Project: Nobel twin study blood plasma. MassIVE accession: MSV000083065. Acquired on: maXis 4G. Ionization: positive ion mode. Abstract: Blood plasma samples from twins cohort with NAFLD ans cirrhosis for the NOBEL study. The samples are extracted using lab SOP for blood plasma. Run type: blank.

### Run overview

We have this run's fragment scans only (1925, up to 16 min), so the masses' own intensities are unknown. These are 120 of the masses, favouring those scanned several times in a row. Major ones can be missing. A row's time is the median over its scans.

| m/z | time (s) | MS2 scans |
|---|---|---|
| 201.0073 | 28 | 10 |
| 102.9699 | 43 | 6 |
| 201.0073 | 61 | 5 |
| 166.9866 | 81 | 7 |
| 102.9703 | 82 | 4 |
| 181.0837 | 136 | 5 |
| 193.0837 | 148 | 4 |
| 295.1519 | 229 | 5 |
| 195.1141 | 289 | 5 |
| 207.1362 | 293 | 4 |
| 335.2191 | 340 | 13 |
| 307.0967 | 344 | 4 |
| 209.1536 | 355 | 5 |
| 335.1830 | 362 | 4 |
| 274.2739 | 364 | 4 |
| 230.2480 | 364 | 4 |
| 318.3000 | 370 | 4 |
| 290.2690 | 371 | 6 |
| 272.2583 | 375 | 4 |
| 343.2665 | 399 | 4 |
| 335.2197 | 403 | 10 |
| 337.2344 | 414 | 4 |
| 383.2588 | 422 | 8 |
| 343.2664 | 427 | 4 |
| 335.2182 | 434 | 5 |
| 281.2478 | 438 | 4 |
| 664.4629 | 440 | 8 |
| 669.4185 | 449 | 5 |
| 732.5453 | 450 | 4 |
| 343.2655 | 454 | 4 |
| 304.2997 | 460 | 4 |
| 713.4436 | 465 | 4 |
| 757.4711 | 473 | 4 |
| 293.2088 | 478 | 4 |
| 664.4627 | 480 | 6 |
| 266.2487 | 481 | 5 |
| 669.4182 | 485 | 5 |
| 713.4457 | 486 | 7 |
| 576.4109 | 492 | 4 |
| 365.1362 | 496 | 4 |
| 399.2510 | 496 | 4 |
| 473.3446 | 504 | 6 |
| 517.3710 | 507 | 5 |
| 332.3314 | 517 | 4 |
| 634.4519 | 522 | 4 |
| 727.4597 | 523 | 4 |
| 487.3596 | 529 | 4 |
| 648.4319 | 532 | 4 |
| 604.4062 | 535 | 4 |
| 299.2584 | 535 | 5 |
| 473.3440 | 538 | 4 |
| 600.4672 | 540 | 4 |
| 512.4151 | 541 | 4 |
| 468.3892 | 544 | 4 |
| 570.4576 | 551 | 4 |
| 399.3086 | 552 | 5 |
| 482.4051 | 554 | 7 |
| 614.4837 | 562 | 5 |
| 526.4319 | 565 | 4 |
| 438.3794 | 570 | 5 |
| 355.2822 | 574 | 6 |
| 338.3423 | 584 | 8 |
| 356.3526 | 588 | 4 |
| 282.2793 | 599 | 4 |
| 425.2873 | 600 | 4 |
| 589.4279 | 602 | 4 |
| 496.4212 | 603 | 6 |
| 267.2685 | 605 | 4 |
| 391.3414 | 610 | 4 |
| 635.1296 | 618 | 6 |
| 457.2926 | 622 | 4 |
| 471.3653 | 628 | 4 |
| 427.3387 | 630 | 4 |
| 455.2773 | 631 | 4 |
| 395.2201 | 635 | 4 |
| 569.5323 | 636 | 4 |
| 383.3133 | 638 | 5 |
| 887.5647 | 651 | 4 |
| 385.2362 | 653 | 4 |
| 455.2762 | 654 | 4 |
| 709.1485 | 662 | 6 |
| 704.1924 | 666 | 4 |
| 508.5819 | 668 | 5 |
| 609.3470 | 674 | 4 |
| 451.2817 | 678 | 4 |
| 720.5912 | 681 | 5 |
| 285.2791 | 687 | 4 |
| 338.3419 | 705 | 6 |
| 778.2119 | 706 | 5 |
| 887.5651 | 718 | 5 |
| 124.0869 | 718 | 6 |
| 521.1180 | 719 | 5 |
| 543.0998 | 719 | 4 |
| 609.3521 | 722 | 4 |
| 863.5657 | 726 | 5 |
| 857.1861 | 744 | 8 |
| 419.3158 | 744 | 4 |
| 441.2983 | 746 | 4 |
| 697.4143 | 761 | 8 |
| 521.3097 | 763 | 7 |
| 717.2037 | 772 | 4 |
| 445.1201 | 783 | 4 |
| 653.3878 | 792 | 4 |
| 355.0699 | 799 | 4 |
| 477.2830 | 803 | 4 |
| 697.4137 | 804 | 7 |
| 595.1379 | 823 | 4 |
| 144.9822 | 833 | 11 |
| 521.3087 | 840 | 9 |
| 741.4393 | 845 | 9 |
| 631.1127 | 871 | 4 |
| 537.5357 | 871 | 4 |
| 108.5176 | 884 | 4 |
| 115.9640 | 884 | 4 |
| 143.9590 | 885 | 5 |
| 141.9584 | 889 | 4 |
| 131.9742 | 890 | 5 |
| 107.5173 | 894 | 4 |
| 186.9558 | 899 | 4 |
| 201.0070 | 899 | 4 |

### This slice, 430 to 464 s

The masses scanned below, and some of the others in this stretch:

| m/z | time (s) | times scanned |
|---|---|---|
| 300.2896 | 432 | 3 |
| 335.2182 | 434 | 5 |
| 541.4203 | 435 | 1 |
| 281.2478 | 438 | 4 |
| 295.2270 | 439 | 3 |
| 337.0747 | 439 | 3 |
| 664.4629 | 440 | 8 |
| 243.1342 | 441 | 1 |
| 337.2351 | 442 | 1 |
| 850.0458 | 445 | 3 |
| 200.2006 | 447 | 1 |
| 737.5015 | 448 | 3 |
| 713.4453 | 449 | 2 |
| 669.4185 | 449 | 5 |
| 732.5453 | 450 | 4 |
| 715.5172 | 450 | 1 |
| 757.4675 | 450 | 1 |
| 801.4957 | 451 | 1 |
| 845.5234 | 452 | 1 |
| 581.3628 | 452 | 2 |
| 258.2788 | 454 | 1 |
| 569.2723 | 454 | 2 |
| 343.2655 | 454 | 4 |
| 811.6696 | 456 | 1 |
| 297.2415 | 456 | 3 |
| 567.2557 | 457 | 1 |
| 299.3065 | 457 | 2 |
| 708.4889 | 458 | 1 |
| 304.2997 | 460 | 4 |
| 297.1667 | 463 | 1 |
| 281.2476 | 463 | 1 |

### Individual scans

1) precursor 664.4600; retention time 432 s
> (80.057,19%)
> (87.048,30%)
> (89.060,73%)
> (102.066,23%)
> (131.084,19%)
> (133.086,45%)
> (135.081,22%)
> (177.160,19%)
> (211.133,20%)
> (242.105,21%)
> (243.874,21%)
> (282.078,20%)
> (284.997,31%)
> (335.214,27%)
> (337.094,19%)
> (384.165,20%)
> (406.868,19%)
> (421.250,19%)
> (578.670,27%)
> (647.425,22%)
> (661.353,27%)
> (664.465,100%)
Low-mass fragments fit 135.081 C9H11O+, 133.086 C6H13O3+, 89.060 C4H9O2+. Possible markers: 133.086 (polyethylene glycol unit), 89.060 (polyethylene glycol unit). No confident formula. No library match.

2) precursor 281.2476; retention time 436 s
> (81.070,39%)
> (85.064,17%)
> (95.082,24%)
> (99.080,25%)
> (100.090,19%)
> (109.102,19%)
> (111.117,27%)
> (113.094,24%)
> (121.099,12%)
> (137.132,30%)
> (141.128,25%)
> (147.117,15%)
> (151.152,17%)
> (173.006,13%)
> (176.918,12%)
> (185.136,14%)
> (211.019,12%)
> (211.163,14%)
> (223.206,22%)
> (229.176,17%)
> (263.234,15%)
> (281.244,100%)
Possibly a dimer of the ion at 141.128. Tentative formulas, best first: C18H33O2+, score 0.74. If C18H33O2+: fragments: 223.206 C15H27O+, 147.117 C11H15+, 141.128 C9H17O+, 137.132 C10H17+, 111.117 C8H15+, 109.102 C8H13+, 99.080 C6H11O+, 85.064 C5H9O+, 81.070 C6H9+. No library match.

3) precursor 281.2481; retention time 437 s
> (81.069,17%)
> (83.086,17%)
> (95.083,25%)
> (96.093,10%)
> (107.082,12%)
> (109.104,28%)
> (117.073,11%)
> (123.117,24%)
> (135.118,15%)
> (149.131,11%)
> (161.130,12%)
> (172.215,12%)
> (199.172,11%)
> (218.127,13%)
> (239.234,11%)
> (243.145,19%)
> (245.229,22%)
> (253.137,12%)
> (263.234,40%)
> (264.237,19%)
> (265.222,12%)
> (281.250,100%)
Low-mass fragments fit 123.117 C9H15+, 83.086 C6H11+, 81.069 C6H9+. No confident formula. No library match.

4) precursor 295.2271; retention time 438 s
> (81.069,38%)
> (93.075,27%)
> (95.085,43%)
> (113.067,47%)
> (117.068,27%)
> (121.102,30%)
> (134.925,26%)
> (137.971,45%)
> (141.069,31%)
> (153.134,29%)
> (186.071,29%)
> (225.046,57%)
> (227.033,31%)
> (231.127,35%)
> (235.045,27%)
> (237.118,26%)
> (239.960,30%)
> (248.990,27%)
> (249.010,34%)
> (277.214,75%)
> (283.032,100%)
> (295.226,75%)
Best ion formula, uncertain: C18H31O3+. Much of the strong signal is not assigned to this ion.

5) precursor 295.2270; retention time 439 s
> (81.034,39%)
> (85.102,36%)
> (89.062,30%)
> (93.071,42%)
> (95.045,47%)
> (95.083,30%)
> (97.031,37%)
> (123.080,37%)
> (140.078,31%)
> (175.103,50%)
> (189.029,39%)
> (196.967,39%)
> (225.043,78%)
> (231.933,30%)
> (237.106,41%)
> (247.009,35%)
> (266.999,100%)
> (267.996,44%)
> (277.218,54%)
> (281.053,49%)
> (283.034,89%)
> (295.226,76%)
Best ion formula, uncertain: C18H31O3+. Much of the strong signal is not assigned to this ion.

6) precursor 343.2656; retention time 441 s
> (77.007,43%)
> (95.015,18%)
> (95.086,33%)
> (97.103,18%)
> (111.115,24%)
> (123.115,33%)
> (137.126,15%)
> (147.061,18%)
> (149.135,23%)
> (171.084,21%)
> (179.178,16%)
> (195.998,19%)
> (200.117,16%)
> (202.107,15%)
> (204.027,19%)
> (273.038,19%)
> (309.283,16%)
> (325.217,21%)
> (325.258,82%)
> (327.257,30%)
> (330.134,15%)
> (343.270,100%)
Low-mass fragments fit 95.086 C7H11+. No confident formula. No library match.

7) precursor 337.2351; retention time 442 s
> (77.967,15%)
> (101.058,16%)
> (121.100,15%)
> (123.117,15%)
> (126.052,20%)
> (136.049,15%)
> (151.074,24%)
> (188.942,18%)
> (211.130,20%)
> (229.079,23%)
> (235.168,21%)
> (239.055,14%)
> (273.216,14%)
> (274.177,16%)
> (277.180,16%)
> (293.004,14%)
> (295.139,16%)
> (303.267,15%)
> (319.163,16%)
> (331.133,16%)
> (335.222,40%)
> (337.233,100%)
Best ion formula, uncertain: C18H34NaO4+.

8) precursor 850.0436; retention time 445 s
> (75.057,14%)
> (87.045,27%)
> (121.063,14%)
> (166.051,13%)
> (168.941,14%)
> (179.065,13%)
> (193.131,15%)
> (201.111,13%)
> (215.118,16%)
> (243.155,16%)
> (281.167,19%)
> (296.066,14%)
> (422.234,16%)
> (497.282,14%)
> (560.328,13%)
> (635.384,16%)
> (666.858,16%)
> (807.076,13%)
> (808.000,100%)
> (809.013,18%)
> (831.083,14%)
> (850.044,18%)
Low-mass fragments fit 87.045 C4H7O2+. No confident formula. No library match.

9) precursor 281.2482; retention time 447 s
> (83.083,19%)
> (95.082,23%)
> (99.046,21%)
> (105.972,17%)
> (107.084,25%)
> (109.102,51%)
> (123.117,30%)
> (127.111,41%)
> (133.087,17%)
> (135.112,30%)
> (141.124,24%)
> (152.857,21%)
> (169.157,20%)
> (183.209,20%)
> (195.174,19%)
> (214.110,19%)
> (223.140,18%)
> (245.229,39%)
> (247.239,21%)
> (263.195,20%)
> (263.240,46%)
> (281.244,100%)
Low-mass fragments fit 123.117 C9H15+, 109.102 C8H13+. No confident formula. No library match.

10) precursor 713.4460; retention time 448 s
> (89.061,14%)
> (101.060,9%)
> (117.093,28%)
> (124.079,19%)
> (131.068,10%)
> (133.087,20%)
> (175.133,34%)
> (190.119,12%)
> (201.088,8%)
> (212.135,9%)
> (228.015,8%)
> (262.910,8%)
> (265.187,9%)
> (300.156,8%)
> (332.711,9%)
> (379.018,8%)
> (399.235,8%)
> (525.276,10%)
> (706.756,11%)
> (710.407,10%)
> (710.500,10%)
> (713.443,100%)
Low-mass fragments fit 133.087 C6H13O3+, 101.060 C5H9O2+. Possible markers: 133.087 (polyethylene glycol unit). No confident formula. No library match.

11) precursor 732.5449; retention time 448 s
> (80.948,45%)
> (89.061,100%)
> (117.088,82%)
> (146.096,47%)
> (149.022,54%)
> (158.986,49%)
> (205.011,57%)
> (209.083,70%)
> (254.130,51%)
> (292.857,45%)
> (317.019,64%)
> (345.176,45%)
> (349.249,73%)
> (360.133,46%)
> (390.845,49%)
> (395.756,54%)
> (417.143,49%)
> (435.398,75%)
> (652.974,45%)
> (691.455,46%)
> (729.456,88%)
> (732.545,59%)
Best ion formula, uncertain: C40H77NO8P+. What was isolated is the M+2 isotope of that ion.

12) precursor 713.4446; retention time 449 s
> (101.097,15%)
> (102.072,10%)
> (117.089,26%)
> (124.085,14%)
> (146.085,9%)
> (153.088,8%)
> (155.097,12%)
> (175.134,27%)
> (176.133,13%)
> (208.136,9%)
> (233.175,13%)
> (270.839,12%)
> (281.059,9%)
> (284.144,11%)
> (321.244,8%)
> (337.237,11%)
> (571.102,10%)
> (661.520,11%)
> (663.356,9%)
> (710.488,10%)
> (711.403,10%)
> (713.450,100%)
Low-mass fragments fit 101.097 C6H13O+. No confident formula. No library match.

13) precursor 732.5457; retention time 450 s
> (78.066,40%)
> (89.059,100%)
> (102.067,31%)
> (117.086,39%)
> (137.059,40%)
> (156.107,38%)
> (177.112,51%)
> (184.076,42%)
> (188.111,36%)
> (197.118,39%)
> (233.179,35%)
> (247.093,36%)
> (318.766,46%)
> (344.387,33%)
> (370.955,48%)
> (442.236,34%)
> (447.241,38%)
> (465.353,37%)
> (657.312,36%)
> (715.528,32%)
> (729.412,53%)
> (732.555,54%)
Low-mass fragments fit 89.059 C4H9O2+. Possible markers: 89.059 (polyethylene glycol unit). No confident formula. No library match.

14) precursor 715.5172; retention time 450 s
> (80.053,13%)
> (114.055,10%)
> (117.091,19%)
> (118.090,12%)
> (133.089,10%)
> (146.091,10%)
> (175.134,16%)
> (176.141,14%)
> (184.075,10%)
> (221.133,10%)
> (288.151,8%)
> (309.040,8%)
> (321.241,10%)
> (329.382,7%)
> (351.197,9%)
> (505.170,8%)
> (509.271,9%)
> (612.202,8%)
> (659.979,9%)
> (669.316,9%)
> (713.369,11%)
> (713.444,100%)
Low-mass fragments fit 114.055 C5H8NO2+. No confident formula. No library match.

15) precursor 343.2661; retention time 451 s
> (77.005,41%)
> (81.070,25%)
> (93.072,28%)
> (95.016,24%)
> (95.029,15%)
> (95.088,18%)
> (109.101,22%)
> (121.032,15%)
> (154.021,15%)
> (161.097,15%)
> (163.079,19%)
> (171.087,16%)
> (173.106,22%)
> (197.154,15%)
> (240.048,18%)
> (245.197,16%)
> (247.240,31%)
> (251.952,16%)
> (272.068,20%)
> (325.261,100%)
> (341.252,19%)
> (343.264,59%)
Low-mass fragments fit 109.101 C8H13+, 81.070 C6H9+. No confident formula. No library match.

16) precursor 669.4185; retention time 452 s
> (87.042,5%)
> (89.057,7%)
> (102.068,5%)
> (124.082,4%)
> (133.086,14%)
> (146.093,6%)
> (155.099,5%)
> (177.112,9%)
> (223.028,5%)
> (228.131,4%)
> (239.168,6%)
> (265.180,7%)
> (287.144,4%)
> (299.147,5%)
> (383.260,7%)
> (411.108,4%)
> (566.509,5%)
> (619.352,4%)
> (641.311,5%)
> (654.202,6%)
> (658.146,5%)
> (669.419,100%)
Low-mass fragments fit 133.086 C6H13O3+. Possible markers: 133.086 (polyethylene glycol unit). No confident formula. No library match.

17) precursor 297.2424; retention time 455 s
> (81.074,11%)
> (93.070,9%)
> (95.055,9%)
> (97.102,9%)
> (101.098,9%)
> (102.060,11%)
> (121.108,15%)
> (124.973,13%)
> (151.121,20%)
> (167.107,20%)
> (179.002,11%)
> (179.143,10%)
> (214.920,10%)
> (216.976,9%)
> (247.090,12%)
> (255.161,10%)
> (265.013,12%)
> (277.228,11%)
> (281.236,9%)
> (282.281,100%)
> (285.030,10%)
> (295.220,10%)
Low-mass fragments fit 97.102 C7H13+, 93.070 C7H9+. No confident formula. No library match.

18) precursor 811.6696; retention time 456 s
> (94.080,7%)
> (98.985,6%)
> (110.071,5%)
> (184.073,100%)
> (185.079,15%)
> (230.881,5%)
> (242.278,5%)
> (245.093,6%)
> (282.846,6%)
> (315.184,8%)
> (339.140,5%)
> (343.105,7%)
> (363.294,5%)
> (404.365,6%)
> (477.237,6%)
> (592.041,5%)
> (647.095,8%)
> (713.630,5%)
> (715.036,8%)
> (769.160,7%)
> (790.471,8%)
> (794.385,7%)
SM 42:3;O2, C47H91N2O6P, [M+H]+; sphingomyelin by its class-specific fragments.
Assigned peaks:
  713.630 = C42H86N2O4P+ loss of C5H6O2
  184.073 = C5H15NO4P+

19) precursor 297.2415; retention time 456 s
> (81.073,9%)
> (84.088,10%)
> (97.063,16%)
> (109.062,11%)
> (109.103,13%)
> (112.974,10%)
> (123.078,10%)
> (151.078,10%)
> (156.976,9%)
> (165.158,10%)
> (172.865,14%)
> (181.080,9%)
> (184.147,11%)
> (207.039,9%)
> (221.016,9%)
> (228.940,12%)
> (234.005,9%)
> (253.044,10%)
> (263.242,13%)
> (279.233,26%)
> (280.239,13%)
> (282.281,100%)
Best ion formula, uncertain: C18H33O3+. This scan alone may not settle the call. Much of the strong signal is not assigned to this ion.

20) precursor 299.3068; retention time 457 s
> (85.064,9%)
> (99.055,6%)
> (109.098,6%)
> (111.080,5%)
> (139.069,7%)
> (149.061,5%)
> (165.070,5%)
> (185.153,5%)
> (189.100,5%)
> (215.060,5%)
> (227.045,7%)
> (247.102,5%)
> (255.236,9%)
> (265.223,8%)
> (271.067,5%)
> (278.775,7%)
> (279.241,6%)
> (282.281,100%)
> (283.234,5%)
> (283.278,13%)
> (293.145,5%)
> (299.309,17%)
Best ion formula, uncertain: C18H39N2O+.

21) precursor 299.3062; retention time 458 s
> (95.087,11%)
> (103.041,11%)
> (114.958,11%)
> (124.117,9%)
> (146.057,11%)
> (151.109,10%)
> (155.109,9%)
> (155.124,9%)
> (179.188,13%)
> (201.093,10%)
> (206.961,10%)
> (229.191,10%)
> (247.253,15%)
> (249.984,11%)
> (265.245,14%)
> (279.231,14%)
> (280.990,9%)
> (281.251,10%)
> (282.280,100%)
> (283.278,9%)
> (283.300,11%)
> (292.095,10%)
Tentatively N-(4-aminobutyl)tetradecanamide, CCCCCCCCCCCCCC(=O)NCCCCN or a related isomer (C18H38N2O, [M+H]+).

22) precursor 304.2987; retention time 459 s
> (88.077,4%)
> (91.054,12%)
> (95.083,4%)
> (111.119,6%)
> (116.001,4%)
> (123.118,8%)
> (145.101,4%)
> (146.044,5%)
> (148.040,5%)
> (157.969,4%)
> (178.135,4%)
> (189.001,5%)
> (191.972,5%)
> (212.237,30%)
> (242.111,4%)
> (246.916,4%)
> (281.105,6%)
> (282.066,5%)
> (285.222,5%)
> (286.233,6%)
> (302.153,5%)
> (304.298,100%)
Tentatively Benzododecinium, CCCCCCCCCCCC[N+](C)(C)Cc1ccccc1 or a related isomer (C21H38N, [M]+).

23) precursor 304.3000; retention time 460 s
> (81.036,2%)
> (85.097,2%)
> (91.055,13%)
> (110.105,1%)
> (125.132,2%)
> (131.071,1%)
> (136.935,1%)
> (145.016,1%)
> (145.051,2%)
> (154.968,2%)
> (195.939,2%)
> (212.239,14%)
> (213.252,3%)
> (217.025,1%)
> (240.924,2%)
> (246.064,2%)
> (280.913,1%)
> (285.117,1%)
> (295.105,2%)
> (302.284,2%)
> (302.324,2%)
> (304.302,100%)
Best ion formula, uncertain: C21H38N+.

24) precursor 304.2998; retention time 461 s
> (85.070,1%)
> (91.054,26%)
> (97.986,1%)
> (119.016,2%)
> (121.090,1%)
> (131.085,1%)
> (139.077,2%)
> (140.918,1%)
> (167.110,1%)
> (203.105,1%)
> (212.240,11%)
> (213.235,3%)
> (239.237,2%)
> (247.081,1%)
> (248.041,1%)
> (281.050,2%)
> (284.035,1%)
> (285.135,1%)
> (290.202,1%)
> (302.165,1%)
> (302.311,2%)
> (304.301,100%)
The ion is C21H38N+. Class: Benzene and substituted derivatives.
Assigned peaks:
  304.301 = C21H38N+ (precursor)
  131.085 = C10H11+
  91.054 = C7H7+

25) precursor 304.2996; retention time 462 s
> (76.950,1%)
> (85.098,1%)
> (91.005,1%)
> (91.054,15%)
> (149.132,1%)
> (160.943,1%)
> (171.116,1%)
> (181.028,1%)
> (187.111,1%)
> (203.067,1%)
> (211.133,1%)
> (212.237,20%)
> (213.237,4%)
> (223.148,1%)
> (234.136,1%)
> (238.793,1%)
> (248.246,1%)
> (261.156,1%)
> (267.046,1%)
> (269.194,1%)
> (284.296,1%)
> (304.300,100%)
The ion is C21H38N+. This scan alone may not settle the call.
Assigned peaks:
  304.300 = C21H38N+ (precursor)
  212.237 = C14H30N+ loss of C7H8
  149.132 = C11H17+
  91.054 = C7H7+

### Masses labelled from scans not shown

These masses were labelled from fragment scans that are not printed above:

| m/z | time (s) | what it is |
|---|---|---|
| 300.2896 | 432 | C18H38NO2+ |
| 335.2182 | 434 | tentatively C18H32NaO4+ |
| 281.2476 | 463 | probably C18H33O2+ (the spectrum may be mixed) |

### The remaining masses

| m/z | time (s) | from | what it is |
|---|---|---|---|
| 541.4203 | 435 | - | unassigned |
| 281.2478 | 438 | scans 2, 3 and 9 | unassigned |
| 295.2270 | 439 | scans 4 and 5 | tentatively C18H31O3+ (the spectrum may be mixed) |
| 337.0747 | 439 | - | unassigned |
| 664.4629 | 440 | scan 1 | unassigned |
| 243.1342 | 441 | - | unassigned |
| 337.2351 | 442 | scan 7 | tentatively C18H34NaO4+ |
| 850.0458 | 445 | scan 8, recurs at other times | unassigned (perhaps background, or a peak's tail) |
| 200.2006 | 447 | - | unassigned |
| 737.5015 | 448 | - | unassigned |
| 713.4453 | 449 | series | probably an ethoxylated polymer, one of a series 44.026 Da apart in neutral mass |
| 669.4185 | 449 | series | probably an ethoxylated polymer, one of a series 44.026 Da apart in neutral mass |
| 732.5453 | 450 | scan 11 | perhaps an isotope peak of C40H77NO8P+ |
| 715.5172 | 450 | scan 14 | unassigned |
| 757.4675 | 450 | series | probably an ethoxylated polymer, one of a series 44.026 Da apart in neutral mass |
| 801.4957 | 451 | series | probably an ethoxylated polymer, one of a series 44.026 Da apart in neutral mass |
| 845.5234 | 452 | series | probably an ethoxylated polymer, one of a series 44.026 Da apart in neutral mass |
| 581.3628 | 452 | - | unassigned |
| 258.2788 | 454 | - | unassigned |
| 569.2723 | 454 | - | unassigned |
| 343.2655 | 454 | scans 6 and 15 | unassigned |
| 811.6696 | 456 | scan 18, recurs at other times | SM 42:3;O2, C47H91N2O6P [M+H]+ (perhaps background, or a peak's tail) |
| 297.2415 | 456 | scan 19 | tentatively C18H33O3+ (the spectrum may be mixed) |
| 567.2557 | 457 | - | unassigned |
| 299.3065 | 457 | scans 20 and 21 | tentatively N-(4-aminobutyl)tetradecanamide or an isomer, C18H38N2O [M+H]+ |
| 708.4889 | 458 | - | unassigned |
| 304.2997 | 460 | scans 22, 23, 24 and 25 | tentatively Benzododecinium or an isomer, C21H38N [M]+, usually a lab contaminant |
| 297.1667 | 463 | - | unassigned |